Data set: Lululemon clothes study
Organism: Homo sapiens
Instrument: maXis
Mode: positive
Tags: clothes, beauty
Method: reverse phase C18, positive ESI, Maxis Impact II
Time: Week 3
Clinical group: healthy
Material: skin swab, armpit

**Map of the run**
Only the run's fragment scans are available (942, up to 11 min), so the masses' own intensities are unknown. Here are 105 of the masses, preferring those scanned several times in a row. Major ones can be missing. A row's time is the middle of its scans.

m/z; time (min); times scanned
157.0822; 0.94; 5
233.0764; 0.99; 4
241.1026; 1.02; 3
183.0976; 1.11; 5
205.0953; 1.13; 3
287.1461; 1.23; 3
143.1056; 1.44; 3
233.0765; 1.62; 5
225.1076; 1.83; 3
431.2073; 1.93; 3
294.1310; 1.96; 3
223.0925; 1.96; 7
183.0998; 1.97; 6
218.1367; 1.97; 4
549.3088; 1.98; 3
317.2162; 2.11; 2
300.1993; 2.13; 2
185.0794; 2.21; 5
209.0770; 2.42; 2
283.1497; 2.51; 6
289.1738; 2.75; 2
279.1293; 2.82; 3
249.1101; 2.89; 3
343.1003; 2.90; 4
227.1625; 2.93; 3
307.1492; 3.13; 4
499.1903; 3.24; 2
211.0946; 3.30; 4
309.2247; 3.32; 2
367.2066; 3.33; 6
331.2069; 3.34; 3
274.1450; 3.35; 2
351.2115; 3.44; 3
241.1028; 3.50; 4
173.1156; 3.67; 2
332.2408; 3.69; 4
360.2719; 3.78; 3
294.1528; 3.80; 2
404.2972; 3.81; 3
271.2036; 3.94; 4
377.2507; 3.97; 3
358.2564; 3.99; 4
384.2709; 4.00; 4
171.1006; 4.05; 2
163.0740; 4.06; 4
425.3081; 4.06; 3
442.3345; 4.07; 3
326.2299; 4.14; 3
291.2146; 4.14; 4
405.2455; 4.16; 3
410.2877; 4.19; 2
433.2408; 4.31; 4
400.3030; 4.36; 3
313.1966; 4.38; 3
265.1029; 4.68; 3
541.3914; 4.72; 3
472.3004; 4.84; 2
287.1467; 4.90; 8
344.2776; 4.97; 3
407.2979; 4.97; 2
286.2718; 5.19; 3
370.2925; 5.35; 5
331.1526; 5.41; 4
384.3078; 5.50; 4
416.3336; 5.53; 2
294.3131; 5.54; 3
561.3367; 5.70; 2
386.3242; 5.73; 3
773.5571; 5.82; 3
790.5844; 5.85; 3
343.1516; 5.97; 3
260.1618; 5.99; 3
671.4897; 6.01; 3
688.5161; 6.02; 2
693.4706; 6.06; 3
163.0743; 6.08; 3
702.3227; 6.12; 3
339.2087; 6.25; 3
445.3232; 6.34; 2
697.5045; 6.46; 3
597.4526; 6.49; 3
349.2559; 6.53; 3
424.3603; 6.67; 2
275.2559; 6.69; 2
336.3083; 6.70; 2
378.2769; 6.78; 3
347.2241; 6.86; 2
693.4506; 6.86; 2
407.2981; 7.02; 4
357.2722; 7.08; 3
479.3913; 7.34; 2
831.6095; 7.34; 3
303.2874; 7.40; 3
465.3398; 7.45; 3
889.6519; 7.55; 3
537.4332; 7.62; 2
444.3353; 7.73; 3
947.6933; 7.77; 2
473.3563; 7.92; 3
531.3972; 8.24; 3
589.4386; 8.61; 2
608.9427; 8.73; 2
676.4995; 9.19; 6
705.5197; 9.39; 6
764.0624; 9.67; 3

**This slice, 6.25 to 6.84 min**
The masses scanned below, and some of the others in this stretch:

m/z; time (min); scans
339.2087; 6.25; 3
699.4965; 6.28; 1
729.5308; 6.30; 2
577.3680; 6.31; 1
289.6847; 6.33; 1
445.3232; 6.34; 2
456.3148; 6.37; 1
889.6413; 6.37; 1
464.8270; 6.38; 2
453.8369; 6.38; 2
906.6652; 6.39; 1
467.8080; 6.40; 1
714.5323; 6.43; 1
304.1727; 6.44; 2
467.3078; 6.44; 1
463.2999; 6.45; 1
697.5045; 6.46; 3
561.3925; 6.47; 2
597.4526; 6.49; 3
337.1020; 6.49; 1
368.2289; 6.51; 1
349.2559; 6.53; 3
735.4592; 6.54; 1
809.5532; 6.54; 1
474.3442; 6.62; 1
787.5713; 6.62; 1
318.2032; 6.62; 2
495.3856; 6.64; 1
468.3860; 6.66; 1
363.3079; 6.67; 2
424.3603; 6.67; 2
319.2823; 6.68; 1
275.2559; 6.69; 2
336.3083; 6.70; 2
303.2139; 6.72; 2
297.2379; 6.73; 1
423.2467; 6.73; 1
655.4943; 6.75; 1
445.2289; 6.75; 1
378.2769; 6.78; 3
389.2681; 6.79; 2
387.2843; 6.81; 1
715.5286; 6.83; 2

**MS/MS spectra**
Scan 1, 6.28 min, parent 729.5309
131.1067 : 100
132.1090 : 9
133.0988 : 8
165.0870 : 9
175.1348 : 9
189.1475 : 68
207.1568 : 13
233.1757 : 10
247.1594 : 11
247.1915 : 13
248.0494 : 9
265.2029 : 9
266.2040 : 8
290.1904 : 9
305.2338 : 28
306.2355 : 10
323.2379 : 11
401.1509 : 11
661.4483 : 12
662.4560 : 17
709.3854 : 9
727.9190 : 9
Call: C37H77O13+; most likely C37H76O13 as [M+H]+. No structure assigned. This scan alone may not settle the call.
Ranked candidates for C37H76O13 [M+H]+: 15% COC(C)COC(C)COC(C)COC(C)COC(C)COC(C)COC(C)COC(C)COC(C)COC(C)COC(C)COC(C)CO | 5% COC(C)COC(C)COC(C)COC(C)COC(C)COC(C)COC(C)COC(C)COC(C)COC(C)COC(C)COOC(C)C | 3% COCC(C)OCC(C)OCC(C)OCC(C)OCC(C)OCC(C)OCC(C)OCC(C)OCC(C)OCC(C)OCC(C)OCC(C)O (in silico) | 77% none of these
Annotated peaks: 131.1067 C7H15O2+ | 175.1348 C9H19O3+ | 189.1475 C10H21O3+ | 207.1568 C10H23O4+ | 233.1757 C12H25O4+ | 247.1915 C13H27O4+ | 265.2029 C13H29O5+ | 305.2338 C16H33O5+ | 323.2379 C23H31O+

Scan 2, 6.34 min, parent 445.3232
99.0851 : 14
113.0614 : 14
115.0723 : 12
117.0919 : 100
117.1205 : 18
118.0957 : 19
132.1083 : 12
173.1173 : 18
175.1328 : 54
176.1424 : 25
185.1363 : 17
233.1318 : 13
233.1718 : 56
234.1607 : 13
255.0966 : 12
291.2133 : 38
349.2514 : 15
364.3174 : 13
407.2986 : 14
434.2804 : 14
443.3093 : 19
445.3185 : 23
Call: Small ions: 113.0614 C6H9O2+.

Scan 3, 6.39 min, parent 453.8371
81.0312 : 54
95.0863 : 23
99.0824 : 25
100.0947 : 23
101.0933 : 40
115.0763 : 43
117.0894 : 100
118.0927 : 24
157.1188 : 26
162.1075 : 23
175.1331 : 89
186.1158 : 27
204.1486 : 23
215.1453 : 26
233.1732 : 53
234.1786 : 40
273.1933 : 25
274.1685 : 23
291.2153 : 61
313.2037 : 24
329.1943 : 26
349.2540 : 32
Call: Small ions: 99.0824 C6H11O+, 95.0863 C7H11+.

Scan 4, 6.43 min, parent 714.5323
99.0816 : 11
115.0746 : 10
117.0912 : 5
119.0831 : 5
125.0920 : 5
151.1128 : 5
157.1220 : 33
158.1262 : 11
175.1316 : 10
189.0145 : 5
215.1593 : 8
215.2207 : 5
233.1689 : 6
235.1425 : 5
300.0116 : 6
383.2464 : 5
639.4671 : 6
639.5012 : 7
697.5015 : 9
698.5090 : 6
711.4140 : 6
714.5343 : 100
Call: The ion is C36H76NO12+. This ion alone may not settle the call.
Annotated peaks: 99.0816 C6H11O+ | 115.0746 C6H11O2+ | 117.0912 C6H13O2+ | 151.1128 C10H15O+ | 157.1220 C9H17O2+ | 175.1316 C9H19O3+ | 639.4671 C33H67O11+ (C3H9NO lost) | 639.5012 C34H71O10+ (C2H5NO2 lost) | 698.5090 C35H72NO12+ (CH4 lost) | 714.5343 C36H76NO12+ precursor

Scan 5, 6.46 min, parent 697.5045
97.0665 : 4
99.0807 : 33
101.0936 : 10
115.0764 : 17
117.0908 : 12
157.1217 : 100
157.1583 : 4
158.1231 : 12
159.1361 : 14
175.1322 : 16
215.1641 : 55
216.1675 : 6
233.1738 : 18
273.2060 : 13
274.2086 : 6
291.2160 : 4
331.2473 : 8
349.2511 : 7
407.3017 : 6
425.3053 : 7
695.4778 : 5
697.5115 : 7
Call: Tentative composition C36H73O12+.
Ranked candidates: 13% C=CCOCC(C)OCC(C)OCC(C)OCC(C)OCC(C)OCC(C)OCC(C)OCC(C)OCC(C)OCC(C)OCC(C)O as [M+H]+ (in silico) | 3% PPG (12), CC(O)COC(C)COC(C)COC(C)COC(C)COC(C)COC(C)COC(C)COC(C)COC(C)COC(C)COC(C)CO as [M+H-H2O]+ | 3% C=CCOC(C)COC(C)COC(C)COC(C)COC(C)COC(C)COC(C)COC(C)COC(C)COC(C)COC(C)CO as [M+H]+ (in silico) | 81% none of these
Annotated peaks: 97.0665 C6H9O+ | 99.0807 C6H11O+ | 115.0764 C6H11O2+ | 117.0908 C6H13O2+ | 157.1217 C9H17O2+ | 157.1583 C10H21O+ | 175.1322 C9H19O3+ | 215.1641 C12H23O3+ | 233.1738 C12H25O4+ | 273.2060 C15H29O4+ | 291.2160 C15H31O5+ | 331.2473 C18H35O5+ | 349.2511 C25H33O+ | 407.3017 C21H43O7+ | 697.5115 C36H73O12+ precursor

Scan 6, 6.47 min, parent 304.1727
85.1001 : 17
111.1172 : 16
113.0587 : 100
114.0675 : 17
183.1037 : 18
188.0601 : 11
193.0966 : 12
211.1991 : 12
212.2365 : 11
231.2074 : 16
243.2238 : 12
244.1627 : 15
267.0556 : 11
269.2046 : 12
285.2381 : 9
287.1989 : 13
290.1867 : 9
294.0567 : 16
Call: C14H26NO6+; most likely C14H22O6 as [M+NH4]+. No structure assigned. This scan alone may not settle the call.
Ranked candidates for C14H22O6 [M+NH4]+: 40% C=C(C)C(=O)OCCOCCOCCOC(=O)C(=C)C | 3% CC=CC(=O)OCCOCCOCCOC(=O)C=CC | 57% none of these
Annotated peaks: 85.1001 C6H13+ | 111.1172 C8H15+ (C6H11NO6 lost) | 113.0587 C6H9O2+ (C8H17NO4 lost)

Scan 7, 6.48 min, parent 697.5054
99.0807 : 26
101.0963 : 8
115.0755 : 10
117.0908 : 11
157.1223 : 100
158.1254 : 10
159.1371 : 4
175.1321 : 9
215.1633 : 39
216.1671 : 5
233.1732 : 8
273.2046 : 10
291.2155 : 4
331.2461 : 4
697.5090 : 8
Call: Tentative composition C36H73O12+.
Annotated peaks: 99.0807 C6H11O+ | 101.0963 C6H13O+ | 115.0755 C6H11O2+ | 117.0908 C6H13O2+ | 157.1223 C9H17O2+ | 175.1321 C9H19O3+ | 215.1633 C12H23O3+ | 233.1732 C12H25O4+ | 273.2046 C15H29O4+ | 697.5090 C36H73O12+ precursor

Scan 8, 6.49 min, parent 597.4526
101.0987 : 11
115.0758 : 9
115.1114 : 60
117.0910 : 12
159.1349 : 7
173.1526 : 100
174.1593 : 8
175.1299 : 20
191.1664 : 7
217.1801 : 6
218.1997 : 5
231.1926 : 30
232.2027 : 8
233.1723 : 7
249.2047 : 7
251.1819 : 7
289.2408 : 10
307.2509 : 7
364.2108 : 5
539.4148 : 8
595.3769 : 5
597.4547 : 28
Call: C31H65O10+; most likely C31H64O10 as [M+H]+. No structure assigned.
Ranked candidates for C31H64O10 [M+H]+: 16% CCCCOC(C)COC(C)COC(C)COC(C)COC(C)COC(C)COC(C)COC(C)COC(C)CO | 15% CCCCOCC(C)OCC(C)OCC(C)OCC(C)OCC(C)OCC(C)OCC(C)OCC(C)OCC(C)O | 69% none of these
Annotated peaks: 115.0758 C6H11O2+ | 115.1114 C7H15O+ | 117.0910 C6H13O2+ | 173.1526 C10H21O2+ | 191.1664 C10H23O3+ | 217.1801 C12H25O3+ | 233.1723 C12H25O4+ | 249.2047 C13H29O4+ | 251.1819 C19H23+ | 289.2408 C16H33O4+ | 307.2509 C16H35O5+ | 539.4148 C28H59O9+ (C3H6O lost) | 597.4547 C31H65O10+ precursor

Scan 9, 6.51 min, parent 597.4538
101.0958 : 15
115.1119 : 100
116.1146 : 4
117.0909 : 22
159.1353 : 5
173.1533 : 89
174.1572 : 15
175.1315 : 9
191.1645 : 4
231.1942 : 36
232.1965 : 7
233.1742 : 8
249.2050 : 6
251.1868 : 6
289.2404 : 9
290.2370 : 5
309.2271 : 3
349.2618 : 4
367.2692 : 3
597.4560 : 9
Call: C31H65O10+; most likely C31H64O10 as [M+H]+. No structure assigned. Class: Organooxygen compounds.
Ranked candidates for C31H64O10 [M+H]+: 16% CCCCOC(C)COC(C)COC(C)COC(C)COC(C)COC(C)COC(C)COC(C)COC(C)CO | 15% CCCCOCC(C)OCC(C)OCC(C)OCC(C)OCC(C)OCC(C)OCC(C)OCC(C)OCC(C)O | 69% none of these
Annotated peaks: 101.0958 C6H13O+ | 115.1119 C7H15O+ | 117.0909 C6H13O2+ | 173.1533 C10H21O2+ | 175.1315 C9H19O3+ | 231.1942 C13H27O3+ | 233.1742 C12H25O4+ | 249.2050 C13H29O4+ | 251.1868 C12H27O5+ | 289.2404 C16H33O4+ | 597.4560 C31H65O10+ precursor

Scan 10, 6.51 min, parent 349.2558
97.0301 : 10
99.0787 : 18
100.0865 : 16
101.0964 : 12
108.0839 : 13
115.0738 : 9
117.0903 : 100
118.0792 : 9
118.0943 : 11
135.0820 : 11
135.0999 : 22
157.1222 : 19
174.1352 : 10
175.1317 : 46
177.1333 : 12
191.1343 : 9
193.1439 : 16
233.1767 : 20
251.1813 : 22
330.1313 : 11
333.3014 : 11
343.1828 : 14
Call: The ion is C18H37O6+.
Ranked candidates for C18H36O6 [M+H]+: 22% CC1COC(C)COC(C)COC(C)COC(C)COC(C)CO1 | 8% 1,5,9,13,17,21-hexaoxacyclotetracosane, C1COCCCOCCCOCCCOCCCOCCCOC1 | 70% none of these
Annotated peaks: 97.0301 C5H5O2+ | 99.0787 C6H11O+ | 101.0964 C6H13O+ | 115.0738 C6H11O2+ | 117.0903 C6H13O2+ | 135.0820 C9H11O+ | 135.0999 C6H15O3+ | 157.1222 C9H17O2+ (C9H20O4 lost) | 175.1317 C9H19O3+ (C9H18O3 lost) | 193.1439 C9H21O4+ (C9H16O2 lost) | 233.1767 C12H25O4+ (C6H12O2 lost)

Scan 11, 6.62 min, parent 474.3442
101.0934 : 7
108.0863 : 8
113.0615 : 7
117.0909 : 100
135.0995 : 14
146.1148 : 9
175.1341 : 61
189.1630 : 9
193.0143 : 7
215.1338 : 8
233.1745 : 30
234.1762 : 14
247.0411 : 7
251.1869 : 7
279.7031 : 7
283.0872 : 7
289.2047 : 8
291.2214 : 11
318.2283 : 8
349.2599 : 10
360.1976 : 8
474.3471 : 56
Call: Small ions: 113.0615 C6H9O2+.

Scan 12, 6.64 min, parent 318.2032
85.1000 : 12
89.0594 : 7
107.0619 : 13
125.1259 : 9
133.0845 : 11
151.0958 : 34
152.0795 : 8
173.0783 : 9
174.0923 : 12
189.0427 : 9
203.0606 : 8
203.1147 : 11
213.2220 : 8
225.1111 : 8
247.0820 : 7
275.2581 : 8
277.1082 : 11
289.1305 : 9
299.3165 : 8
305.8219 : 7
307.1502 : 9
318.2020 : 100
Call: Small ions: 89.0594 C4H9O2+, 85.1000 C6H13+.

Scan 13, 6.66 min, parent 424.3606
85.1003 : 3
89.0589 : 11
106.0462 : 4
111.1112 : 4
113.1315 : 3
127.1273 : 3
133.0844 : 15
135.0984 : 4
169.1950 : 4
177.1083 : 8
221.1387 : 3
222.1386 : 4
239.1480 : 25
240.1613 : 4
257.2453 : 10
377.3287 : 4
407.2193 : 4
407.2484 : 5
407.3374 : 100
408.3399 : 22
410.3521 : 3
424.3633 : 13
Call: Likely Laureth-5, CCCCCCCCCCCCOCCOCCOCCOCCOCCO or a close isomer (C22H46O6, [M+NH4]+). Class: Organooxygen compounds.
Annotated peaks: 169.1950 C12H25+ | 239.1480 C10H23O6+ (C12H27N lost) | 407.3374 C22H47O6+ (NH3 lost) | 424.3633 C22H50NO6+ precursor

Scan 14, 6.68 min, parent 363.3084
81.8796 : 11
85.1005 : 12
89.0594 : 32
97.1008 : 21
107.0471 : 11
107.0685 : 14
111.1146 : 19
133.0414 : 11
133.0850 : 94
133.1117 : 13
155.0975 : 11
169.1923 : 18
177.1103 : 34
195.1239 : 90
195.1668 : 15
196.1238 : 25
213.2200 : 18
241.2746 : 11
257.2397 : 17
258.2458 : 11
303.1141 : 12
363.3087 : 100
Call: Tentatively 3,6,9,12-Tetraoxatetracosan-1-ol, CCCCCCCCCCCCOCCOCCOCCOCCO or a related isomer (C20H42O5, [M+H]+). Class: Organooxygen compounds.
Ranked candidates for C20H42O5 [M+H]+: 22% 3,6,9,12-Tetraoxatetracosan-1-ol, CCCCCCCCCCCCOCCOCCOCCOCCO | 78% none of these
Annotated peaks: 85.1005 C6H13+ | 97.1008 C7H13+ | 107.0685 C4H11O3+ | 195.1239 C8H19O5+ (C12H24 lost) | 213.2200 C14H29O+ (C6H14O4 lost) | 363.3087 C20H43O5+ precursor

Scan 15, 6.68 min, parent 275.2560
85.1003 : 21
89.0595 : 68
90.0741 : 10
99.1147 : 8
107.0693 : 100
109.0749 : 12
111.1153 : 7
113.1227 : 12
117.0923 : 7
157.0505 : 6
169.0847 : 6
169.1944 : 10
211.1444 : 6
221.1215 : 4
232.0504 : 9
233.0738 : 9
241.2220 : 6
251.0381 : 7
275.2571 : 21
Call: C16H35O3+; most likely C16H34O3 as [M+H]+. No structure assigned. This scan alone may not settle the call.
Ranked candidates for C16H34O3 [M+H]+: 32% 2-(2-dodecoxyethoxy)ethanol, CCCCCCCCCCCCOCCOCCO | 68% none of these
Annotated peaks: 85.1003 C6H13+ (C10H22O3 lost) | 107.0693 C4H11O3+ (C12H24 lost) | 111.1153 C8H15+ | 117.0923 C6H13O2+ (C10H22O lost) | 169.1944 C12H25+ (C4H10O3 lost) | 275.2571 C16H35O3+ precursor

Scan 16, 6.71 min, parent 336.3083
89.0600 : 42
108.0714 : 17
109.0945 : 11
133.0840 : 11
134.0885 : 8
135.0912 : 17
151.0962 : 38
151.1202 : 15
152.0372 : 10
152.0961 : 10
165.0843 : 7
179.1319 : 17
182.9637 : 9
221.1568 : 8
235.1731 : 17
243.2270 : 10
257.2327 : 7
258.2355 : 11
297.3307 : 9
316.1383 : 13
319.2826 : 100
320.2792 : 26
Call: The ion is C18H42NO4+. Class: Organooxygen compounds. This scan alone may not settle the call.
Annotated peaks: 151.0962 C6H15O4+ (C12H27N lost) | 319.2826 C18H39O4+ (NH3 lost) | 320.2792 C17H38NO4+ (CH4 lost)

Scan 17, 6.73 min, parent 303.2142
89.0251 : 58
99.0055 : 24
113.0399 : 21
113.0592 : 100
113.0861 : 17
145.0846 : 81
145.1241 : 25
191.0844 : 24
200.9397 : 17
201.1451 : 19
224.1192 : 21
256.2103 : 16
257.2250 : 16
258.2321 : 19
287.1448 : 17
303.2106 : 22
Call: Tentative composition C16H31O5+. This scan alone may not settle the call.
Ranked candidates for C16H30O5 [M+H]+: 8% dibutyl 2-butoxybutanedioate, CCCCOC(=O)CC(OCCCC)C(=O)OCCCC | 3% dibutyl 2-ethoxyhexanedioate, CCCCOC(=O)CCCC(OCC)C(=O)OCCCC | 89% none of these
Annotated peaks: 89.0251 C3H5O3+ | 113.0399 C9H5+ | 113.0592 C6H9O2+ (C10H22O3 lost) | 145.0846 C7H13O3+ (C9H18O2 lost) | 145.1241 C8H17O2+ (C8H14O3 lost)

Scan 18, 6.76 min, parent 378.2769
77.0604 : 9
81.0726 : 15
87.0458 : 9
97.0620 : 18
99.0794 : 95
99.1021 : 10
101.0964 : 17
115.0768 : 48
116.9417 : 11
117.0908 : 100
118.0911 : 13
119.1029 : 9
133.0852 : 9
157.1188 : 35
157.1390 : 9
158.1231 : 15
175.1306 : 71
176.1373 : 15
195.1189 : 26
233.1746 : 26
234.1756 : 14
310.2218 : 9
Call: Small ions: 87.0458 C4H7O2+, 77.0604 C3H9O2+.

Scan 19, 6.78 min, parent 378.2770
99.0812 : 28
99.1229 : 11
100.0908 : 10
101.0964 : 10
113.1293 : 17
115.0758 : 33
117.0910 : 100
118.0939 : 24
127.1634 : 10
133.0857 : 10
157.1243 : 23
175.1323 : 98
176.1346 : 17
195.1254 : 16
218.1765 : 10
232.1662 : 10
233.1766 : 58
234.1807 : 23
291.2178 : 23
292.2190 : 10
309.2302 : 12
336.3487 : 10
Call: Small ions: 157.1243 C9H17O2+.

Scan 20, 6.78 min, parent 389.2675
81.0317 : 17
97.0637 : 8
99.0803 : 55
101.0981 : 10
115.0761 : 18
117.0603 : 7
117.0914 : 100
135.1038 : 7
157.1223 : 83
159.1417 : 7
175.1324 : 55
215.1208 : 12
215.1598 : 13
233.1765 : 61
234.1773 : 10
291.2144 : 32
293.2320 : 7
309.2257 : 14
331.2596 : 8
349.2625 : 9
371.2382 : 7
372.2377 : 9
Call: Tentative formulas, best first: C19H37N2O6+ 0.19.

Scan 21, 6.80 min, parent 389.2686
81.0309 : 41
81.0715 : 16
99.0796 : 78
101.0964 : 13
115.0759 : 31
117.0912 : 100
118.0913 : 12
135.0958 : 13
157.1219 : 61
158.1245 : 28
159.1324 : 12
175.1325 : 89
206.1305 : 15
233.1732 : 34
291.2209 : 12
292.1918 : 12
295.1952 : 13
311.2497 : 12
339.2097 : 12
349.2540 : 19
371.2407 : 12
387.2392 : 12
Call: Small ions: 81.0715 C6H9+.

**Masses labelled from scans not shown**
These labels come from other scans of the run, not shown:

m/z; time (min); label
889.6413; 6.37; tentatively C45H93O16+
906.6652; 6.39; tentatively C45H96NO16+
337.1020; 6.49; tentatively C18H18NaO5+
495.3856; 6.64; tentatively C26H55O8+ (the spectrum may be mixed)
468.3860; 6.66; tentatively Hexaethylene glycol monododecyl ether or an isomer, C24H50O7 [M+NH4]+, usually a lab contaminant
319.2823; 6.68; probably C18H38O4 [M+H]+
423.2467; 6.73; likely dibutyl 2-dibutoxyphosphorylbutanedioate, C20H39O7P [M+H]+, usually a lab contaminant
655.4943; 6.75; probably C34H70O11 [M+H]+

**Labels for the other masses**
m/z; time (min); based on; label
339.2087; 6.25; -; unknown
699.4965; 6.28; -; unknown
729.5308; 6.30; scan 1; probably C37H76O13 [M+H]+
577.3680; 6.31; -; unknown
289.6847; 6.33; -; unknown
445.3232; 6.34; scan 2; unknown
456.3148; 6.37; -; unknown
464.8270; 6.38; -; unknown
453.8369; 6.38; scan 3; unknown
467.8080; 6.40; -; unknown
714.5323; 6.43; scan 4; probably C36H76NO12+
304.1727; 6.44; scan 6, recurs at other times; probably C14H22O6 [M+NH4]+ (perhaps background, or a peak's tail)
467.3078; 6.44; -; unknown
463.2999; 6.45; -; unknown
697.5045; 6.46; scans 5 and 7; tentatively C36H73O12+
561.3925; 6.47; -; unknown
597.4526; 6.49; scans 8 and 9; probably C31H64O10 [M+H]+
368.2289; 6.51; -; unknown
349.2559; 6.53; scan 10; C18H37O6+
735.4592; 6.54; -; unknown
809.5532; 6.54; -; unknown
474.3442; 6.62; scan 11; unknown
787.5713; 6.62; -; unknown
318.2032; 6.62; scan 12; unknown
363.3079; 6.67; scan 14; tentatively 3,6,9,12-Tetraoxatetracosan-1-ol or an isomer, C20H42O5 [M+H]+, usually a lab contaminant
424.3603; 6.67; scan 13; likely Laureth-5 or an isomer, C22H46O6 [M+NH4]+, usually a lab contaminant
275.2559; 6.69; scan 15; probably C16H34O3 [M+H]+
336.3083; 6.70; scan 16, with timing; probably [M+NH4]+ of the molecule that gives 319.2823 (C18H38O4)
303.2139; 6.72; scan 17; tentatively C16H31O5+
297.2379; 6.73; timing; probably [M+Na]+ of the molecule that gives 275.2559 (C16H34O3)
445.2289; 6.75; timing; probably [M+Na]+ of the molecule that gives 423.2467 (likely dibutyl 2-dibutoxyphosphorylbutanedioate), usually a lab contaminant
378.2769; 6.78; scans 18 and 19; unknown
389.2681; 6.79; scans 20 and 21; unknown
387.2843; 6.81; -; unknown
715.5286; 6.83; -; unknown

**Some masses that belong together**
- At 6.68 min, 2 masses probably come from one molecule, C18H38O4: 319.2823 [M+H]+ and 336.3083 [M+NH4]+.
- At 6.69 min, 2 masses probably come from one molecule, C16H34O3: 275.2559 [M+H]+ and 297.2379 [M+Na]+.
- At 6.73 min, 2 masses probably come from one molecule, likely dibutyl 2-dibutoxyphosphorylbutanedioate (C20H39O7P), usually a lab contaminant: 423.2467 [M+H]+ and 445.2289 [M+Na]+.